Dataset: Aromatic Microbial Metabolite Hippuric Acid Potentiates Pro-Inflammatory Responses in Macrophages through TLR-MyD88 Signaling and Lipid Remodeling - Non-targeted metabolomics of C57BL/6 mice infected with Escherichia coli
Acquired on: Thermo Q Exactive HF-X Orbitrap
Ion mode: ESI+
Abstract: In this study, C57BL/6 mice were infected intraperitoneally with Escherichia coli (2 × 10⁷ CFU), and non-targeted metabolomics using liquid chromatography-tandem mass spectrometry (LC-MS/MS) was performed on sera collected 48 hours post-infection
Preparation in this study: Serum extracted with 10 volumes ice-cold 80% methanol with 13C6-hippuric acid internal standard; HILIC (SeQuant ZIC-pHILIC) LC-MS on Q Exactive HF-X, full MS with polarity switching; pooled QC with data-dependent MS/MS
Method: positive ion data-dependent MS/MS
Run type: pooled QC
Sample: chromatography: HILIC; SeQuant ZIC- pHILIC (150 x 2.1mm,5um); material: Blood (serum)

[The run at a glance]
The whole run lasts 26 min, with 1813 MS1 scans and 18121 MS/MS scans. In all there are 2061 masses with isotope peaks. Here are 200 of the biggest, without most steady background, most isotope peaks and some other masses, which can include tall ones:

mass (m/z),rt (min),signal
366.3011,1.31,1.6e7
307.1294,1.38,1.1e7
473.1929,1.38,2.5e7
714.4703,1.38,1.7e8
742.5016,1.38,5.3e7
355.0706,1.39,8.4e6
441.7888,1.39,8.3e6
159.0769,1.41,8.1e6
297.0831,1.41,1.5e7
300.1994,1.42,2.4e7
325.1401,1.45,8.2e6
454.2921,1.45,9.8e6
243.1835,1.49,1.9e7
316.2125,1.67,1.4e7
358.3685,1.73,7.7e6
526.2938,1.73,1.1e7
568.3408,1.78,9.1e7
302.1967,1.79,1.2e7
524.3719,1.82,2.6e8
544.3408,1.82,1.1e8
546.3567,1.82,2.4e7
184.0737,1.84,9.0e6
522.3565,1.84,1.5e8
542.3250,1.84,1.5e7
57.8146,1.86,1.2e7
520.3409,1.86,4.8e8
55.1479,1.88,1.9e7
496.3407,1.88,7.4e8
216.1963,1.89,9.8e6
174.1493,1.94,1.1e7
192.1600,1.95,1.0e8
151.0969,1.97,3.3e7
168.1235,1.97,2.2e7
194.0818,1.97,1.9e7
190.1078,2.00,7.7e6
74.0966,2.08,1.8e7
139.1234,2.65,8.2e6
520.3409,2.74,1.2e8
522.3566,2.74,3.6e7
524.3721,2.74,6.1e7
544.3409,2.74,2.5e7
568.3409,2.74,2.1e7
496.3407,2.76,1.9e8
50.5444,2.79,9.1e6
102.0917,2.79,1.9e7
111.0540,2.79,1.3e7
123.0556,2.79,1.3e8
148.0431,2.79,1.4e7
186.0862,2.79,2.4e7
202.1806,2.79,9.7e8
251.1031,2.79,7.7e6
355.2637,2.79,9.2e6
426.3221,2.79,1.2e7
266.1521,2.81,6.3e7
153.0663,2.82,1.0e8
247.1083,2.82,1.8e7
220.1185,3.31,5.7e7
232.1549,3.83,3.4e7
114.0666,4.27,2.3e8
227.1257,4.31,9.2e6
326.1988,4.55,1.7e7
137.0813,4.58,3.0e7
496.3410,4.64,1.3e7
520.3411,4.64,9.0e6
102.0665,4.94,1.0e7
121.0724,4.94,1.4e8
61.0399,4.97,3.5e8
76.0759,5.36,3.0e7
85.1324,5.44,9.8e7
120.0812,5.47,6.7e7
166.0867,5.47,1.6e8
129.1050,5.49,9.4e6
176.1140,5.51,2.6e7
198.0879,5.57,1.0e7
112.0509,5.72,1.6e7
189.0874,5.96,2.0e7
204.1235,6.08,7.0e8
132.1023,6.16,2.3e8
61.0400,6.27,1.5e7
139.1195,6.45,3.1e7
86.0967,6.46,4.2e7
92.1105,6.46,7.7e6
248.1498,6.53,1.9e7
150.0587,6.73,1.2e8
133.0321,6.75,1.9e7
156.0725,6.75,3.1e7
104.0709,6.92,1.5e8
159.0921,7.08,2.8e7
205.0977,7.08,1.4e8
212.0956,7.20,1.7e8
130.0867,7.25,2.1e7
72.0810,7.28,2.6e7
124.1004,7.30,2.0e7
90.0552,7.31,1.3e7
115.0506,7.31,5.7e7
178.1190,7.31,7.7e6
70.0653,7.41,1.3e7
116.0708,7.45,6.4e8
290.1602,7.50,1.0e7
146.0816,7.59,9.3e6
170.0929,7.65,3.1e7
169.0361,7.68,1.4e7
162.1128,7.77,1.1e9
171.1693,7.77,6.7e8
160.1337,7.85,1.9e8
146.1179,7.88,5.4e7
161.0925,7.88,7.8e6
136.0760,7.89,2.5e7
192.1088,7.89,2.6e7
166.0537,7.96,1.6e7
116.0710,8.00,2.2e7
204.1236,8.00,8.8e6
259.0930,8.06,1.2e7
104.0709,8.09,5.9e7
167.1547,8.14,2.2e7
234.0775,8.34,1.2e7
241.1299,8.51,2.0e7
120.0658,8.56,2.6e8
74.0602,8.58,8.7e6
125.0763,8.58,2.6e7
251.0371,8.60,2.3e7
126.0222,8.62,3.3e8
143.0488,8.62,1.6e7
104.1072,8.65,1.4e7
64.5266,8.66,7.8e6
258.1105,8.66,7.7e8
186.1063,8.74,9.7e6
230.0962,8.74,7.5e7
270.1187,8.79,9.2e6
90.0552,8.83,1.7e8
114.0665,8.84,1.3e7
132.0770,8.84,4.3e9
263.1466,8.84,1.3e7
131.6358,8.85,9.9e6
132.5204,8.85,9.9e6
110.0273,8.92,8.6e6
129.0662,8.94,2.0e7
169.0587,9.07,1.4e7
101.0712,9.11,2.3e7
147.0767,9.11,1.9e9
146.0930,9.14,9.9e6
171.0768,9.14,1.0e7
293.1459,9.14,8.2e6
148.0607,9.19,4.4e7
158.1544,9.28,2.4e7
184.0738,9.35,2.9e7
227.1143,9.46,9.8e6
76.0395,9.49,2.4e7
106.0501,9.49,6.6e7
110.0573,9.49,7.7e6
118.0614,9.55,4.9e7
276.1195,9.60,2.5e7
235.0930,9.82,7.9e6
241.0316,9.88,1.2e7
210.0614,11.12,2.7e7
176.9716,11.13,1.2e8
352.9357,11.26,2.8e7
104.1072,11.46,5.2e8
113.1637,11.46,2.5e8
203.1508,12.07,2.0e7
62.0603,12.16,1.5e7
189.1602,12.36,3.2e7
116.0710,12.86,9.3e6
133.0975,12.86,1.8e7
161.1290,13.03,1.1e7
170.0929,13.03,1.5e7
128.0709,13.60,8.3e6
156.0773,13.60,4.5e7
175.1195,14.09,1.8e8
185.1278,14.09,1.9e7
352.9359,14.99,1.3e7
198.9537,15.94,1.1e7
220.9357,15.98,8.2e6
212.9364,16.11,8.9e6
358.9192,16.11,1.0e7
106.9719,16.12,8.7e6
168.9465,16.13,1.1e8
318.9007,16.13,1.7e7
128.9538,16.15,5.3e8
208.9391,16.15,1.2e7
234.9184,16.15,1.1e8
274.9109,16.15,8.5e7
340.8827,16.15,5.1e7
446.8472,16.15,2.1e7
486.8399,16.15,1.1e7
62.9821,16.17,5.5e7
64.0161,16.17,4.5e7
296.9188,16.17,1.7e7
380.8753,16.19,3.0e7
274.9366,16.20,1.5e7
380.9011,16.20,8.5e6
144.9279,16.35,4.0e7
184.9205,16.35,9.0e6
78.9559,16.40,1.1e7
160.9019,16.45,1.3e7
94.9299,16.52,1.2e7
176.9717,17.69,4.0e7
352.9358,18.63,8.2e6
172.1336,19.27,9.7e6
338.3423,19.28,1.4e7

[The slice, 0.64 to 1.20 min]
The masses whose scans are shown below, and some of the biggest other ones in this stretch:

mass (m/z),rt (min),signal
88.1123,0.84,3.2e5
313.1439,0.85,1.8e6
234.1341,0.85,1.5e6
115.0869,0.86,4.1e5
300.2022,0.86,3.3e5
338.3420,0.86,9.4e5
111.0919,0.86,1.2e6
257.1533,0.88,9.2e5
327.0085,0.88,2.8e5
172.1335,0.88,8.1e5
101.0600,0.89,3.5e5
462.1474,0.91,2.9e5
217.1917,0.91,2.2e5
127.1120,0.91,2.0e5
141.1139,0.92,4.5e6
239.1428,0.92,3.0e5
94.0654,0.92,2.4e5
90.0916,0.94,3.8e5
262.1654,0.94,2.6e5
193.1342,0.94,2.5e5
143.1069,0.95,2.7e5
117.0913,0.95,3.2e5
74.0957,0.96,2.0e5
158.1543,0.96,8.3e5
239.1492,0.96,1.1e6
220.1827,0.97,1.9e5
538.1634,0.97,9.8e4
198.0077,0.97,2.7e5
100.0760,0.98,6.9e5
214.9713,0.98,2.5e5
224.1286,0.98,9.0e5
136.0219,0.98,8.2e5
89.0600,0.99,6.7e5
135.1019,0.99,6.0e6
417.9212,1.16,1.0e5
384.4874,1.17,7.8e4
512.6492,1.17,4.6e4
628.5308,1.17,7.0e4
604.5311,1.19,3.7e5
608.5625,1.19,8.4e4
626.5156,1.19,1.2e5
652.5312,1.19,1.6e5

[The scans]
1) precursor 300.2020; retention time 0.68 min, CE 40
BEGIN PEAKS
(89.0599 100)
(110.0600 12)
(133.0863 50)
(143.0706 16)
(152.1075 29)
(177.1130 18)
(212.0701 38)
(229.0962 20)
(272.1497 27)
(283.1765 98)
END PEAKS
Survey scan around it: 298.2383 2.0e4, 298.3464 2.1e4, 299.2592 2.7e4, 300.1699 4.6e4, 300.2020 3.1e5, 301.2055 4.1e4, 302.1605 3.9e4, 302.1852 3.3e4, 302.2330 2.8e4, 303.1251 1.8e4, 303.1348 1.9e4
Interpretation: Composition C12H30NO7+; not identified further. Class: Organooxygen compounds.
Peak formulas, by exact mass: m/z 89.0599 C4H9O2+ | m/z 133.0863 C6H13O3+ | m/z 143.0706 C7H11O3+ | m/z 152.1075 C9H14NO+ | m/z 283.1765 C12H27O7+ (NH3 lost)

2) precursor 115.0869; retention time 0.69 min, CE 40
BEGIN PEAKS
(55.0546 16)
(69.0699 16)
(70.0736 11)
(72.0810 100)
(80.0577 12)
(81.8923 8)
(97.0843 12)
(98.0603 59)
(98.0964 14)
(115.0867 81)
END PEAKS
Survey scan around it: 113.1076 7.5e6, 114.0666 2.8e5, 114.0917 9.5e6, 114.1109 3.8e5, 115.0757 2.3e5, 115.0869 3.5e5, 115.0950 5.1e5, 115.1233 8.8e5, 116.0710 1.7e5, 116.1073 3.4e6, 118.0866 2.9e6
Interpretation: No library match. Tentative formulas, best first: C5H11N2O+ 0.93. Top candidate: [M+H]+ of C5H10N2O. Under C5H11N2O+: fragment formulas: 98.0603 C5H8NO+, 72.0810 C4H10N+, 55.0546 C4H7+. Precursor loses NH3 to 98.0603, HNCO to 72.0810. The spectrum may be mixed.

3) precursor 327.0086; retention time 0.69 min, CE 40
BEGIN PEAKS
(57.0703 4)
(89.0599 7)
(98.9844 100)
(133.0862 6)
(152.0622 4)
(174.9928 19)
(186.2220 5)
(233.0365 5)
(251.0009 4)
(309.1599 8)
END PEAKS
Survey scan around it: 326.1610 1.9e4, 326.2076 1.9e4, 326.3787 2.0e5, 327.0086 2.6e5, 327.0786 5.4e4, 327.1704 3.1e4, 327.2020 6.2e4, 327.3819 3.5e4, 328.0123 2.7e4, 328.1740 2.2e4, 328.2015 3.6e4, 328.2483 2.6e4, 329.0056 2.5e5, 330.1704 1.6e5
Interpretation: Best ion formula, uncertain: C9H19Cl3O4P+. Class: Organic phosphoric acids and derivatives.

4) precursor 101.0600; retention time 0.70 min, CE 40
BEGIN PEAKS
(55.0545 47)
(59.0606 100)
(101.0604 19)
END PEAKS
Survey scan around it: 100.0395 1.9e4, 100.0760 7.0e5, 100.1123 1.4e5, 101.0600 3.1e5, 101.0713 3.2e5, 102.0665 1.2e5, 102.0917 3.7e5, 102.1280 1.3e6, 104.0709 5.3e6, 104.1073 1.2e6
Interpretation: C5H9O2+; most likely C5H8O2 as [M+H]+. No structure assigned. The spectrum may be mixed.

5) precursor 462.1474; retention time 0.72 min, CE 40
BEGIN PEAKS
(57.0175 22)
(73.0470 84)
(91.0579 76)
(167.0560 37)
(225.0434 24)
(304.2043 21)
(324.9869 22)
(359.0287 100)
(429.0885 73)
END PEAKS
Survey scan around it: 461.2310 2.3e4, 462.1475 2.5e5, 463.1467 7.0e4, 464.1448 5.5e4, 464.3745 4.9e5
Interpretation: Reads as siloxane background ion.

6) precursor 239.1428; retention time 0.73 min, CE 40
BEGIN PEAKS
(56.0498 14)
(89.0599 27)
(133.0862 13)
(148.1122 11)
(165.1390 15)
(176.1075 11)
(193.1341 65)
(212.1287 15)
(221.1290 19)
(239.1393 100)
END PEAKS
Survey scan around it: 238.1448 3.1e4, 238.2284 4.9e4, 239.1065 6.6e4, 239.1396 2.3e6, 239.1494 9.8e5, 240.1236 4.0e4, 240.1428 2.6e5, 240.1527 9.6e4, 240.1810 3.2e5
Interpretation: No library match. No confident formula. Fragments with one fitting formula: 133.0862 C6H13O3+, 89.0599 C4H9O2+. Often a marker: 133.0862 (polyethylene glycol unit), 89.0599 (polyethylene glycol unit); isomers are possible. The spectrum may be mixed.

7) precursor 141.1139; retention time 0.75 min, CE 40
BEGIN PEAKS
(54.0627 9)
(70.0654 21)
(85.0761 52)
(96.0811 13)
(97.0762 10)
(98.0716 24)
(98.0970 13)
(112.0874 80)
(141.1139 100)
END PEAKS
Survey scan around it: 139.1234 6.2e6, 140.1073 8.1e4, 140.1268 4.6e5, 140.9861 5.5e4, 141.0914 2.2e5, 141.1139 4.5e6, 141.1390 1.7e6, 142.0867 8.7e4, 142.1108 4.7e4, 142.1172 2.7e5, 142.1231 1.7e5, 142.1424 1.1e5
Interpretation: C6H13N4+; most likely C6H12N4 as [M+H]+. No structure assigned. Class: Diazinanes.
Peak formulas, by exact mass: m/z 70.0654 C4H8N+ (C2H5N3 lost) | m/z 85.0761 C4H9N2+ (C2H4N2 lost) | m/z 97.0762 C5H9N2+ (CH4N2 lost) | m/z 98.0716 C4H8N3+ (C2H5N lost) | m/z 112.0874 C5H10N3+ (CH3N lost) | m/z 141.1139 precursor

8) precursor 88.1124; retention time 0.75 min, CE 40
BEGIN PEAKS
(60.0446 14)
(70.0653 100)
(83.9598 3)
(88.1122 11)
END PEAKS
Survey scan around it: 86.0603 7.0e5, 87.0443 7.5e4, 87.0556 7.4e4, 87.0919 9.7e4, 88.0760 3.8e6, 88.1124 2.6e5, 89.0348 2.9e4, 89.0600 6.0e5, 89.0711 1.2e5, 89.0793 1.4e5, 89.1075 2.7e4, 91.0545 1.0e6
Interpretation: Composition C5H14N+; not identified further. The spectrum may be mixed.

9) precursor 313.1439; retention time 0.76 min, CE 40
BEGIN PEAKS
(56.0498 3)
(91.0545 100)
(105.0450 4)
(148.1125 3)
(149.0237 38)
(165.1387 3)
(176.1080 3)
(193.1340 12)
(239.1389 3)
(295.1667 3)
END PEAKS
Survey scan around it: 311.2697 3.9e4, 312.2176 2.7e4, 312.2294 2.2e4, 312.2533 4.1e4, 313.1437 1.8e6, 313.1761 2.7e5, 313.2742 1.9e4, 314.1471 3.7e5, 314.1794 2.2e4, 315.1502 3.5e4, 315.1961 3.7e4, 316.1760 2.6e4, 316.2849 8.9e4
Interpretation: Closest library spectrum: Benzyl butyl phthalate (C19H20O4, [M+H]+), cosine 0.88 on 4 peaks; too weak to name it. No confident formula. Fragments with one fitting formula: 91.0545 C7H7+. Often a marker: 91.0545 (benzyl or tropylium); isomers are possible.

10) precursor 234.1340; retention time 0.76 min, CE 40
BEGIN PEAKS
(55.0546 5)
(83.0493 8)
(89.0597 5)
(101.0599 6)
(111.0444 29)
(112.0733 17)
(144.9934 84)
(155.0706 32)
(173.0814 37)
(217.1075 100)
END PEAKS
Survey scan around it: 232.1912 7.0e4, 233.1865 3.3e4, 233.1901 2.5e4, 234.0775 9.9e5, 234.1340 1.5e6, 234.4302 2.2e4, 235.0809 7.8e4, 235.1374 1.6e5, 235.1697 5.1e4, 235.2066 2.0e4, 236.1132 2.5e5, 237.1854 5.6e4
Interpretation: Likely Lactone G (AA-DEG), O=C1CCCCC(=O)OCCOCCO1 or a close isomer (C10H16O5, [M+NH4]+).
Peak formulas, by exact mass: m/z 55.0546 C4H7+ | m/z 83.0493 C5H7O+ | m/z 89.0597 C4H9O2+ | m/z 101.0599 C5H9O2+ | m/z 111.0444 C6H7O2+ | m/z 155.0706 C8H11O3+ | m/z 173.0814 C8H13O4+ (C2H7NO lost) | m/z 217.1075 C10H17O5+ (NH3 lost)
Structure candidates for C10H16O5 [M+NH4]+, most likely first: Lactone G (AA-DEG), O=C1CCCCC(=O)OCCOCCO1 (39%) | 9,10-dimethyl-1,4,7-trioxacycloundecane-8,11-dione, CC1C(=O)OCCOCCOC(=O)C1C (3%) | other (58%)

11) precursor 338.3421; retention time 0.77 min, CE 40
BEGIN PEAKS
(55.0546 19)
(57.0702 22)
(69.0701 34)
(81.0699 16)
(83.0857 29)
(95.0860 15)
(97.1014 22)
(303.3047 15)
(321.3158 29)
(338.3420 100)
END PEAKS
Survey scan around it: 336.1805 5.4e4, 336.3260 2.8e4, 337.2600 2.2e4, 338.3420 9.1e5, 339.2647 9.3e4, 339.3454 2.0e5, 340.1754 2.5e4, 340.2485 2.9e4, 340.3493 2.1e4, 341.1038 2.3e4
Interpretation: C22H43NO, seen as [M+H]+: FA 22:1 amide. Belongs to fatty acid amide.
Peak formulas, by exact mass: m/z 55.0546 C4H7+ | m/z 57.0702 C4H9+ | m/z 69.0701 C5H9+ | m/z 81.0699 C6H9+ | m/z 83.0857 C6H11+ | m/z 95.0860 C7H11+ | m/z 97.1014 C7H13+ | m/z 303.3047 C22H39+ (H2O + NH3 lost) | m/z 321.3158 C22H41O+ (NH3 lost) | m/z 338.3420 precursor

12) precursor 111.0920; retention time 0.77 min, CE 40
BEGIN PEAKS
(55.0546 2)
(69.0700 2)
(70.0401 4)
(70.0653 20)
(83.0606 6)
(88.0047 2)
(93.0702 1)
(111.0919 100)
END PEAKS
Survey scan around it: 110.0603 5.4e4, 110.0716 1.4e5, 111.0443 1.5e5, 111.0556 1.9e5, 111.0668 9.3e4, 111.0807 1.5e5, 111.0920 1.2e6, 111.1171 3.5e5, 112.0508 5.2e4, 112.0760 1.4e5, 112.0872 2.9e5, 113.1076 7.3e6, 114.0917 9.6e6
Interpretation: Composition C6H11N2+; not identified further.
Peak formulas, by exact mass: m/z 55.0546 C4H7+ (C2H4N2 lost) | m/z 69.0700 C5H9+ (CH2N2 lost) | m/z 70.0653 C4H8N+ (C2H3N lost) | m/z 83.0606 C4H7N2+ (C2H4 lost) | m/z 111.0919 precursor

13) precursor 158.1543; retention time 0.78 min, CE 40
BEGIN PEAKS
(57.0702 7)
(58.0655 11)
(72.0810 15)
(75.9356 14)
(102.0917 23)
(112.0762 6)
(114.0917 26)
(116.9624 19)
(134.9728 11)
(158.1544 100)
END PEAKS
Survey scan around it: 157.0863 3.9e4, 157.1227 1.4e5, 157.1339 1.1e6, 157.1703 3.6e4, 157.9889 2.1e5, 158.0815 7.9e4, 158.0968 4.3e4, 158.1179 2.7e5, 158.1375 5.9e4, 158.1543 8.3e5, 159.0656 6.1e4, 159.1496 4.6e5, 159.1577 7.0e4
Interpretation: C9H20NO+; most likely C9H19NO as [M+H]+. No structure assigned.
Peak formulas, by exact mass: m/z 57.0702 C4H9+ | m/z 58.0655 C3H8N+ | m/z 72.0810 C4H10N+ (C5H10O lost) | m/z 102.0917 C5H12NO+ (C4H8 lost) | m/z 114.0917 C6H12NO+ (C3H8 lost) | m/z 158.1544 precursor

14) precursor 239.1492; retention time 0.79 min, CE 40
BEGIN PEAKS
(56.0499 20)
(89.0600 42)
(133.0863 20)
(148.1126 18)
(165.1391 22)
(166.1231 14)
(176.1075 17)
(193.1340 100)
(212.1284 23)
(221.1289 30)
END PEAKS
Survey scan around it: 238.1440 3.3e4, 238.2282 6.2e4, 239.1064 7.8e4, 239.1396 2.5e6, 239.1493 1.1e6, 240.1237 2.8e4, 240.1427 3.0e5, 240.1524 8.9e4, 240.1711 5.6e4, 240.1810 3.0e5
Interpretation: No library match. No confident formula. Fragments with one fitting formula: 166.1231 C10H16NO+, 165.1391 C10H17N2+, 133.0863 C6H13O3+, 89.0600 C4H9O2+, 56.0499 C3H6N+. Often a marker: 133.0863 (polyethylene glycol unit), 89.0600 (polyethylene glycol unit); isomers are possible. The spectrum may be mixed.

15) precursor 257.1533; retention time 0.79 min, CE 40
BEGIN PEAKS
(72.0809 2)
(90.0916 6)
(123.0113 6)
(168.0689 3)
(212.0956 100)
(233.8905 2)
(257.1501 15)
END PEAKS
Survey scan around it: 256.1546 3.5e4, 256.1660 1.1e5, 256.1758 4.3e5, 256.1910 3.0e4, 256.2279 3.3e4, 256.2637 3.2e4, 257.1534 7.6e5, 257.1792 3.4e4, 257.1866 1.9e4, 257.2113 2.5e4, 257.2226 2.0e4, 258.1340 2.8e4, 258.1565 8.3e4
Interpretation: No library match. No confident formula. Precursor loses C2H7N to 212.0956. Fragments with one fitting formula: 90.0916 C4H12NO+.

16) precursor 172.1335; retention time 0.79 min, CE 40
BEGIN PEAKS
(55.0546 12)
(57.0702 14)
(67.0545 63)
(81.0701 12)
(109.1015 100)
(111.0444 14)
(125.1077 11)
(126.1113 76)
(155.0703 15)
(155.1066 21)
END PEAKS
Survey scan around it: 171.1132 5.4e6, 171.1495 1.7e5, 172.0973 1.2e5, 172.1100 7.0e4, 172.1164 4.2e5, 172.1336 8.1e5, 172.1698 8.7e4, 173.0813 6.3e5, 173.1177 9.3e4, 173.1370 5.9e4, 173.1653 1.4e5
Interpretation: Composition C9H18NO2+; not identified further.
Peak formulas, by exact mass: m/z 55.0546 C4H7+ | m/z 57.0702 C4H9+ | m/z 67.0545 C5H7+ | m/z 81.0701 C6H9+ (C3H9NO2 lost) | m/z 109.1015 C8H13+ (CH5NO2 lost) | m/z 155.1066 C9H15O2+ (NH3 lost)

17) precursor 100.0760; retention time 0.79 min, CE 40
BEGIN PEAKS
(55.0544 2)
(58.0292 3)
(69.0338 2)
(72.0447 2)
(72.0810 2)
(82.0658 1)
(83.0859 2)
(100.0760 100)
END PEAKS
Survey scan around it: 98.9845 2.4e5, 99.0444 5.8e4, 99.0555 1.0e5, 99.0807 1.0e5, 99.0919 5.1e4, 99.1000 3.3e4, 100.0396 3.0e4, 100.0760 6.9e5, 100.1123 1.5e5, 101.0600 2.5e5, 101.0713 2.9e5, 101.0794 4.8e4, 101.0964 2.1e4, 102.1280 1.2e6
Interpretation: Composition C5H10NO+; not identified further.
Peak formulas, by exact mass: m/z 55.0544 C4H7+ (CH3NO lost) | m/z 58.0292 C2H4NO+ (C3H6 lost) | m/z 69.0338 C4H5O+ (CH5N lost) | m/z 72.0447 C3H6NO+ (C2H4 lost) | m/z 72.0810 C4H10N+ (CO lost) | m/z 82.0658 C5H8N+ (H2O lost) | m/z 100.0760 precursor

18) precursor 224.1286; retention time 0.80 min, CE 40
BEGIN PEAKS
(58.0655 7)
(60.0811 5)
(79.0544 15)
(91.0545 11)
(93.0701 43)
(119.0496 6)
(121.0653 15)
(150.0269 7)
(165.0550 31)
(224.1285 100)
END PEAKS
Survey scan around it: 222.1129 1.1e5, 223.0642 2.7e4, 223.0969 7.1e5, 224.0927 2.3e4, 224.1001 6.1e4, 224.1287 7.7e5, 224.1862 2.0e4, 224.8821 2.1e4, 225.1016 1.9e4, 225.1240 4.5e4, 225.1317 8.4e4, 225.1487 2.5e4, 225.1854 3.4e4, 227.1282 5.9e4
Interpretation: Composition C12H18NO3+; not identified further.
Peak formulas, by exact mass: m/z 58.0655 C3H8N+ | m/z 60.0811 C3H10N+ | m/z 79.0544 C6H7+ | m/z 91.0545 C7H7+ | m/z 93.0701 C7H9+ | m/z 119.0496 C8H7O+ | m/z 121.0653 C8H9O+ | m/z 165.0550 C9H9O3+ (C3H9N lost) | m/z 224.1285 precursor
Structure candidates for C12H18NO3 [M]+, most likely first: tyrosine betaine, C[N+](C)(C)C(Cc1ccc(O)cc1)C(=O)O (10%) | C[N+](C)(C)CC(OC(=O)O)c1ccccc1 (in silico) (5%) | other (85%)

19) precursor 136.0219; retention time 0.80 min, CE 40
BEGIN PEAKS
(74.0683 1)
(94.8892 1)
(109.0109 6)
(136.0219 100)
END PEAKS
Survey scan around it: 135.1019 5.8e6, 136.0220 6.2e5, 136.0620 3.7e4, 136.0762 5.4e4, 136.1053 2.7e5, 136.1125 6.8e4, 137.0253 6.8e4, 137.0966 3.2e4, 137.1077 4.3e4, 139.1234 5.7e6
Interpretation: Composition C7H6NS+; not identified further.
Peak formulas, by exact mass: m/z 109.0109 C6H5S+ (HCN lost) | m/z 136.0219 precursor

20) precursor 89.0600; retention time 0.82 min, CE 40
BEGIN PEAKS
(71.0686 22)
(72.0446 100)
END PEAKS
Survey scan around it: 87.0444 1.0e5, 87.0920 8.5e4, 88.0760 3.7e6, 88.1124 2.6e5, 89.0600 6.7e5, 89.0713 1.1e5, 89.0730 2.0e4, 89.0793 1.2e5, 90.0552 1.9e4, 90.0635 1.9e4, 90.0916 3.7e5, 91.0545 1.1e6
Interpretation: Best ion formula, uncertain: C4H9O2+.

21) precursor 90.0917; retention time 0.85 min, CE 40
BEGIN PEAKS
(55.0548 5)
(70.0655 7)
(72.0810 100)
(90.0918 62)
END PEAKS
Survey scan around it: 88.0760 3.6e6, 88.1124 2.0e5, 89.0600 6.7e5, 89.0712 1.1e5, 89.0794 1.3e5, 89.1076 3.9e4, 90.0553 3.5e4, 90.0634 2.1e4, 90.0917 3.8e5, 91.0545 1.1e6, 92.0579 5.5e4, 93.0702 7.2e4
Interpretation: Tentatively Dimethylethanolamine, CN(C)CCO or a related isomer (C4H11NO, [M+H]+). Class: Organonitrogen compounds.
Peak formulas, by exact mass: m/z 55.0548 C4H7+ (H2O + NH3 lost) | m/z 72.0810 C4H10N+ (H2O lost) | m/z 90.0918 precursor
Structure candidates for C4H11NO [M+H]+, most likely first: Dimethylethanolamine, CN(C)CCO (45%) | other (55%)

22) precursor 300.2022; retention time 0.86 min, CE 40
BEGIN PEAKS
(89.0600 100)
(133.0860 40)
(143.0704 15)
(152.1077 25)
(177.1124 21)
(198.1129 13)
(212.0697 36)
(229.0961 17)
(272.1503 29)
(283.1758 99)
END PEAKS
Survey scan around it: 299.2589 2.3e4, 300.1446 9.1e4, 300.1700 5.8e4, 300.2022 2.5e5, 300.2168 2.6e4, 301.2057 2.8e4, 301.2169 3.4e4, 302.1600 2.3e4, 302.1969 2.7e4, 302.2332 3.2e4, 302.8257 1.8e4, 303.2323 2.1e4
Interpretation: Composition C12H30NO7+; not identified further. Class: Organooxygen compounds.
Peak formulas, by exact mass: m/z 89.0600 C4H9O2+ | m/z 133.0860 C6H13O3+ | m/z 143.0704 C7H11O3+ | m/z 152.1077 C9H14NO+ | m/z 198.1129 C10H16NO3+ | m/z 283.1758 C12H27O7+ (NH3 lost)

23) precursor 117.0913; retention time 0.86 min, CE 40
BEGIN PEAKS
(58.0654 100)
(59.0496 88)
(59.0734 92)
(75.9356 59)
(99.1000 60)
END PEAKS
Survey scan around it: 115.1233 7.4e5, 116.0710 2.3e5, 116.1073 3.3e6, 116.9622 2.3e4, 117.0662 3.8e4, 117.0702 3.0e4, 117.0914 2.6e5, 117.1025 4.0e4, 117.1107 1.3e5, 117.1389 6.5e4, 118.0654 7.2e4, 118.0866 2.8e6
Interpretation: Best ion formula, uncertain: C6H13O2+. Some main peaks are unassigned, so the spectrum may be mixed. The spectrum may be mixed.

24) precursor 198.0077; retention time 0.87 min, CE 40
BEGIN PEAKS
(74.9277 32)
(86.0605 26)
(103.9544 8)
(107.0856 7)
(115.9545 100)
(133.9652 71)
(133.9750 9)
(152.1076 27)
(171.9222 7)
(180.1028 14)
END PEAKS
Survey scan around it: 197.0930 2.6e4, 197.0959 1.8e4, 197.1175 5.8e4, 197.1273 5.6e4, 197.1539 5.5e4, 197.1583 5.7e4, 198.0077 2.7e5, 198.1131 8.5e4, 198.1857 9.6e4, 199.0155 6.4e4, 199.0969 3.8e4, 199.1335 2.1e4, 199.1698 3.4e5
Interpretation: Reads as inorganic or metal-containing ion.

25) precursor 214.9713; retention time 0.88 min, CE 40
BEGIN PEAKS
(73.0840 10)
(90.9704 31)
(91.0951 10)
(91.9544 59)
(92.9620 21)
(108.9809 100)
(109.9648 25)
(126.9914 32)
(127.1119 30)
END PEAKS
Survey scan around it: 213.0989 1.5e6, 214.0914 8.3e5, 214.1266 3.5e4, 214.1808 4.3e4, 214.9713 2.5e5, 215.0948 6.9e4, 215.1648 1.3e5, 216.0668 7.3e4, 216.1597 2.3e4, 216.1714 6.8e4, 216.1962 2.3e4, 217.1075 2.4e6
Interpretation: Reads as inorganic or metal-containing ion.

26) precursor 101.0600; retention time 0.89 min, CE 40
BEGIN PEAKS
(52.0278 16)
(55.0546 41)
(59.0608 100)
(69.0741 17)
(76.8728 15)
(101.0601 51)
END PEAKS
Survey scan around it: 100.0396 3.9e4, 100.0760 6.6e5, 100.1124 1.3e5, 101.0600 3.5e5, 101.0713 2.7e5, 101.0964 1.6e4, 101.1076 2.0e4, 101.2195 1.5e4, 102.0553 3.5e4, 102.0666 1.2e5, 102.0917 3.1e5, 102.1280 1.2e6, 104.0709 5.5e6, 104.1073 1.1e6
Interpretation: Composition C5H9O2+; not identified further.

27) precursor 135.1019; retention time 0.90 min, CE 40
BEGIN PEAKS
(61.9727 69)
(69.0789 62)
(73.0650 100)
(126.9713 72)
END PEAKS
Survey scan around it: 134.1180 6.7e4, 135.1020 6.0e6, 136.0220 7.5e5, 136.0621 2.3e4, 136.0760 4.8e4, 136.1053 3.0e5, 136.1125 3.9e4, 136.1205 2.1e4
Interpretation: C6H15O3+; most likely C6H14O3 as [M+H]+. No structure assigned. Some main peaks are unassigned, so the spectrum may be mixed.

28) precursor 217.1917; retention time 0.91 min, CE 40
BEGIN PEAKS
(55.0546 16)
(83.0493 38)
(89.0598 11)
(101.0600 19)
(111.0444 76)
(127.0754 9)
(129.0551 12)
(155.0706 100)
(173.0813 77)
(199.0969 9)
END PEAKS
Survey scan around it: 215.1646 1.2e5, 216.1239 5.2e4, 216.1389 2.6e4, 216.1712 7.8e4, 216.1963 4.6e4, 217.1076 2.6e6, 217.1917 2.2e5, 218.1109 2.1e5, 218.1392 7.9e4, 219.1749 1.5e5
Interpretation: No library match. No confident formula. Fragments with one fitting formula: 101.0600 C5H9O2+, 89.0598 C4H9O2+, 55.0546 C4H7+. The spectrum may be mixed.

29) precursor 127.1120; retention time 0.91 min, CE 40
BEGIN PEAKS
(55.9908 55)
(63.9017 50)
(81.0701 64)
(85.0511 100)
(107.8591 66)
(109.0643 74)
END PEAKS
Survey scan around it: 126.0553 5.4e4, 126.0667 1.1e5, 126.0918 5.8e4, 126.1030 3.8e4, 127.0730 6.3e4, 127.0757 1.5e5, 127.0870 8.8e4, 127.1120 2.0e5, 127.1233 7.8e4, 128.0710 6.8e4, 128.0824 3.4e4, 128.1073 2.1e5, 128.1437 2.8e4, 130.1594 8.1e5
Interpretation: Best ion formula, uncertain: C8H15O+. The spectrum may be mixed.

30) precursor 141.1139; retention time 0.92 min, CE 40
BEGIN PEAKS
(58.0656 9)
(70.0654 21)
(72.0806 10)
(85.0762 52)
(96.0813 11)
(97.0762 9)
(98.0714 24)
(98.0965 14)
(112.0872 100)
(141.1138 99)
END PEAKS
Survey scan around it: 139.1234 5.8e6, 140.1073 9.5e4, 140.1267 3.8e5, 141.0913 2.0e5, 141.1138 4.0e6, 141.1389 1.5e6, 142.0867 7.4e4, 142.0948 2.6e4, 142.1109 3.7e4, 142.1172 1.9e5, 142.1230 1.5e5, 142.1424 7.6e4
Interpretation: C6H13N4+; most likely C6H12N4 as [M+H]+. No structure assigned. Class: Diazinanes.
Peak formulas, by exact mass: m/z 58.0656 C3H8N+ (C3H5N3 lost) | m/z 70.0654 C4H8N+ (C2H5N3 lost) | m/z 72.0806 C4H10N+ (C2H3N3 lost) | m/z 85.0762 C4H9N2+ (C2H4N2 lost) | m/z 97.0762 C5H9N2+ (CH4N2 lost) | m/z 98.0714 C4H8N3+ (C2H5N lost) | m/z 112.0872 C5H10N3+ (CH3N lost) | m/z 141.1138 precursor

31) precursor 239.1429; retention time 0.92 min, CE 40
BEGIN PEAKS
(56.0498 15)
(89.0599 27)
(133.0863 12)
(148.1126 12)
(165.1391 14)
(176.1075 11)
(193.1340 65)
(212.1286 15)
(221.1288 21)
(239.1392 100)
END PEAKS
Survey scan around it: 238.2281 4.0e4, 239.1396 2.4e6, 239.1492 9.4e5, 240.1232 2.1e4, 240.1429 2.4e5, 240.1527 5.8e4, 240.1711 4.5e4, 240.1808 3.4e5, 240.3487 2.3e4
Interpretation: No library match. No confident formula. Fragments with one fitting formula: 133.0863 C6H13O3+, 89.0599 C4H9O2+. Often a marker: 133.0863 (polyethylene glycol unit), 89.0599 (polyethylene glycol unit); isomers are possible. The spectrum may be mixed.

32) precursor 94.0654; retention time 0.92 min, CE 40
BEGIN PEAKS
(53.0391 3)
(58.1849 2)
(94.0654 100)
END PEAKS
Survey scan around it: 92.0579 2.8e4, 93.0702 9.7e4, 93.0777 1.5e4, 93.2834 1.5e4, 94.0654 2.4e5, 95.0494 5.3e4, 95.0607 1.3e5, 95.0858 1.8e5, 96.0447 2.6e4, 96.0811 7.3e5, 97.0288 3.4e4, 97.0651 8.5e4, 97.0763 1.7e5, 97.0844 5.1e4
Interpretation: Best ion formula, uncertain: C6H8N+. Another ion of the same compound would help confirm this.
Peak formulas, by exact mass: m/z 53.0391 C4H5+ (C2H3N lost) | m/z 94.0654 precursor

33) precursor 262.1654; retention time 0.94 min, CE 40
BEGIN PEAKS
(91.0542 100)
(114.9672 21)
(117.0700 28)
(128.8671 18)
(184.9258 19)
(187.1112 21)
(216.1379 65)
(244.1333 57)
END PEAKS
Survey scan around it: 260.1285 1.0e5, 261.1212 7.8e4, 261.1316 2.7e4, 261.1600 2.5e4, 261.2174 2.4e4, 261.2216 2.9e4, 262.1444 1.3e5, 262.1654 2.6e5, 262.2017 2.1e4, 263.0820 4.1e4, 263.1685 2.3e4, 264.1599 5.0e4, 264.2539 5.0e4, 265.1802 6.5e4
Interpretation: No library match. No confident formula.

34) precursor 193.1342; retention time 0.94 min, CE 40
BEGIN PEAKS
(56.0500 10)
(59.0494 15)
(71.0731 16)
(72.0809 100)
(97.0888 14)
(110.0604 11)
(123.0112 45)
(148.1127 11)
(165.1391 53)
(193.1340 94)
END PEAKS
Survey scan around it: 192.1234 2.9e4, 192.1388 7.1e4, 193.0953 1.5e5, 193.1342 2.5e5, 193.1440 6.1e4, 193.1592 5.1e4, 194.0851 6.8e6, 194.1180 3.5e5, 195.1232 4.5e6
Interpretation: Composition C11H17N2O+; not identified further.
Peak formulas, by exact mass: m/z 56.0500 C3H6N+ | m/z 59.0494 C3H7O+ | m/z 72.0809 C4H10N+ | m/z 110.0604 C6H8NO+ (C5H9N lost) | m/z 148.1127 C10H14N+ (CH3NO lost) | m/z 165.1391 C10H17N2+ (CO lost) | m/z 193.1340 precursor

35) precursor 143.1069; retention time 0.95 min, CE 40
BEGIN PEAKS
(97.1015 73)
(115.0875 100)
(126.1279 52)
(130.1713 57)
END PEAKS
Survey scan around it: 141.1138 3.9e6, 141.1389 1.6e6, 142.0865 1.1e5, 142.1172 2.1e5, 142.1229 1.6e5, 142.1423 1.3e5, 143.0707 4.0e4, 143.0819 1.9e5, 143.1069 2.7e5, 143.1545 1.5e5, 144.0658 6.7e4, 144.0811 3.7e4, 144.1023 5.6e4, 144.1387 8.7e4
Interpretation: C8H15O2+; most likely C8H14O2 as [M+H]+. No structure assigned. The spectrum may be mixed.

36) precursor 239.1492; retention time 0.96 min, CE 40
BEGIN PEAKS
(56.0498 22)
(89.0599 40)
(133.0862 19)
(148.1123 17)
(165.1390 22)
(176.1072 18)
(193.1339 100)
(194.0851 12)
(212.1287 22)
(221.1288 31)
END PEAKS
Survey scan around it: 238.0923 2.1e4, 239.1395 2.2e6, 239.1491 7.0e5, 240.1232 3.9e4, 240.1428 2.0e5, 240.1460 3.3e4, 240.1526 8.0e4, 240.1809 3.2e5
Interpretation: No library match. No confident formula. Fragments with one fitting formula: 165.1390 C10H17N2+, 133.0862 C6H13O3+, 89.0599 C4H9O2+, 56.0498 C3H6N+. Often a marker: 133.0862 (polyethylene glycol unit), 89.0599 (polyethylene glycol unit); isomers are possible. The spectrum may be mixed.

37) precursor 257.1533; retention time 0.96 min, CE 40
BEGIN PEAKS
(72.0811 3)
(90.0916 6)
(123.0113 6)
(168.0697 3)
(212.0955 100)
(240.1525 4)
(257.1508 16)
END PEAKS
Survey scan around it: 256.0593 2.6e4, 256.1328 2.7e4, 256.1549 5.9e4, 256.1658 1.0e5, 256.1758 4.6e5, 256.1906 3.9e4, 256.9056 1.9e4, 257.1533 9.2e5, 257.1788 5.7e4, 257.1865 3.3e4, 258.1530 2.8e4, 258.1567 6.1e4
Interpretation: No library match. No confident formula. Precursor loses C2H7N to 212.0955. Fragments with one fitting formula: 90.0916 C4H12NO+.

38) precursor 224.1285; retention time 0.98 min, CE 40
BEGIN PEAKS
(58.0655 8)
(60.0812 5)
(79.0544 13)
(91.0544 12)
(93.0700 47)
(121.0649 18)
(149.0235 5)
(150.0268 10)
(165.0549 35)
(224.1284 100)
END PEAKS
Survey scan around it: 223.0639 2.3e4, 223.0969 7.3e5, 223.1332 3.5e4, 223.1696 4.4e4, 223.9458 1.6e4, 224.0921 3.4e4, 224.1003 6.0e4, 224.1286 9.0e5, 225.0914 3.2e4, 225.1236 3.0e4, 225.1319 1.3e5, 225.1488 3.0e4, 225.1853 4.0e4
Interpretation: Composition C12H18NO3+; not identified further.
Peak formulas, by exact mass: m/z 58.0655 C3H8N+ | m/z 60.0812 C3H10N+ | m/z 79.0544 C6H7+ | m/z 91.0544 C7H7+ | m/z 93.0700 C7H9+ | m/z 121.0649 C8H9O+ | m/z 165.0549 C9H9O3+ (C3H9N lost) | m/z 224.1284 precursor
Structure candidates for C12H18NO3 [M]+, most likely first: tyrosine betaine, C[N+](C)(C)C(Cc1ccc(O)cc1)C(=O)O (10%) | C[N+](C)(C)CC(OC(=O)O)c1ccccc1 (in silico) (5%) | other (85%)

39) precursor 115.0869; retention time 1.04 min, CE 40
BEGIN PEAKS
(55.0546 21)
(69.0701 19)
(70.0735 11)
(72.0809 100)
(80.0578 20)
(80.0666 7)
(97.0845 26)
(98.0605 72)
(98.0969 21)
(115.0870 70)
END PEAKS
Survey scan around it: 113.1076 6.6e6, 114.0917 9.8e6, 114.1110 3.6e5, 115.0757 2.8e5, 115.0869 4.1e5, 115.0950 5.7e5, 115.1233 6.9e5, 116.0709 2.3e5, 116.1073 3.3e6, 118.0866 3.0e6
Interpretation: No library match. Tentative formulas, best first: C5H11N2O+ 0.92. Top candidate: [M+H]+ of C5H10N2O. Under C5H11N2O+: peaks explained: 98.0605 C5H8NO+, 72.0809 C4H10N+, 55.0546 C4H7+. Precursor loses NH3 to 98.0605, HNCO to 72.0809. The spectrum may be mixed.

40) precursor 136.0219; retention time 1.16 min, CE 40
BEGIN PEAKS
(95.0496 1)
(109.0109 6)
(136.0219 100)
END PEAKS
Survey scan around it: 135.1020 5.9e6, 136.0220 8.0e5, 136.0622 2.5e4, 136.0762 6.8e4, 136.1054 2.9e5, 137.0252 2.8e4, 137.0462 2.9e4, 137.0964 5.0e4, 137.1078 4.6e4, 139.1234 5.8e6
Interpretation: Composition C7H6NS+; not identified further.
Peak formulas, by exact mass: m/z 109.0109 C6H5S+ (HCN lost) | m/z 136.0219 precursor

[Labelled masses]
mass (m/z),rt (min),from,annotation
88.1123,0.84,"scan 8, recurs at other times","probably C5H14N+ (the spectrum may be mixed) (perhaps background, or a peak's tail)"
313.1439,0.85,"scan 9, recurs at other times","not assigned (perhaps background, or a peak's tail)"
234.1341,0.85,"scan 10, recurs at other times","likely Lactone G (AA-DEG) or an isomer, C10H16O5 [M+NH4]+, usually a lab contaminant (perhaps background, or a peak's tail)"
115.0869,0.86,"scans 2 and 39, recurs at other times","not assigned (perhaps background, or a peak's tail)"
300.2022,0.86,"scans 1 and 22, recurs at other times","C12H30NO7+ (perhaps background, or a peak's tail)"
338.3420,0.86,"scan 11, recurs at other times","putatively FA 22:1 amide, C22H43NO [M+H]+, usually a lab contaminant (perhaps background, or a peak's tail)"
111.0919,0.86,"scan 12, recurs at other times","C6H11N2+ (perhaps background, or a peak's tail)"
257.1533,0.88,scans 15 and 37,not assigned
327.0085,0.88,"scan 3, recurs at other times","tentatively C9H19Cl3O4P+ (perhaps background, or a peak's tail)"
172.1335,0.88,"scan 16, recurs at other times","C9H18NO2+ (perhaps background, or a peak's tail)"
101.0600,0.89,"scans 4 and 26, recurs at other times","probably C5H8O2 [M+H]+ (the spectrum may be mixed) (perhaps background, or a peak's tail)"
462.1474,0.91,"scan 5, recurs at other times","probably a siloxane background ion (perhaps background, or a peak's tail)"
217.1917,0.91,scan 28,not assigned
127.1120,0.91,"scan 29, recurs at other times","tentatively C8H15O+ (the spectrum may be mixed) (perhaps background, or a peak's tail)"
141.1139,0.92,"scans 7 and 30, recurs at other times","probably C6H12N4 [M+H]+ (perhaps background, or a peak's tail)"
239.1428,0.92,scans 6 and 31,not assigned
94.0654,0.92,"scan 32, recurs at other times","tentatively C6H8N+ (perhaps background, or a peak's tail)"
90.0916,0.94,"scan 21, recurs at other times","tentatively Dimethylethanolamine or an isomer, C4H11NO [M+H]+ (perhaps background, or a peak's tail)"
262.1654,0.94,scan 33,not assigned
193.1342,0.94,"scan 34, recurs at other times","C11H17N2O+ (perhaps background, or a peak's tail)"
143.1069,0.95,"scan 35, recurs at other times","probably C8H14O2 [M+H]+ (the spectrum may be mixed) (perhaps background, or a peak's tail)"
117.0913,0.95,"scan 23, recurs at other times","tentatively C6H13O2+ (the spectrum may be mixed) (perhaps background, or a peak's tail)"
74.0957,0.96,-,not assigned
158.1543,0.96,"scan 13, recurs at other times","probably C9H19NO [M+H]+ (perhaps background, or a peak's tail)"
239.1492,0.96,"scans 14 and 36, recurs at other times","not assigned (perhaps background, or a peak's tail)"
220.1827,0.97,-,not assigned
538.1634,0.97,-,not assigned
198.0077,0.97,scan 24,probably an inorganic or metal-containing ion
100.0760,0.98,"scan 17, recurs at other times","C5H10NO+ (perhaps background, or a peak's tail)"
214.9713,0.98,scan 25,probably an inorganic or metal-containing ion
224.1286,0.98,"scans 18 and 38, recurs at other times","C12H18NO3+ (perhaps background, or a peak's tail)"
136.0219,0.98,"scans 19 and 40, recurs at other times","C7H6NS+ (perhaps background, or a peak's tail)"
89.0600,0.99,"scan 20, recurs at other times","tentatively C4H9O2+ (perhaps background, or a peak's tail)"
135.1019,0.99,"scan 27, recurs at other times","probably C6H14O3 [M+H]+ (the spectrum may be mixed) (perhaps background, or a peak's tail)"
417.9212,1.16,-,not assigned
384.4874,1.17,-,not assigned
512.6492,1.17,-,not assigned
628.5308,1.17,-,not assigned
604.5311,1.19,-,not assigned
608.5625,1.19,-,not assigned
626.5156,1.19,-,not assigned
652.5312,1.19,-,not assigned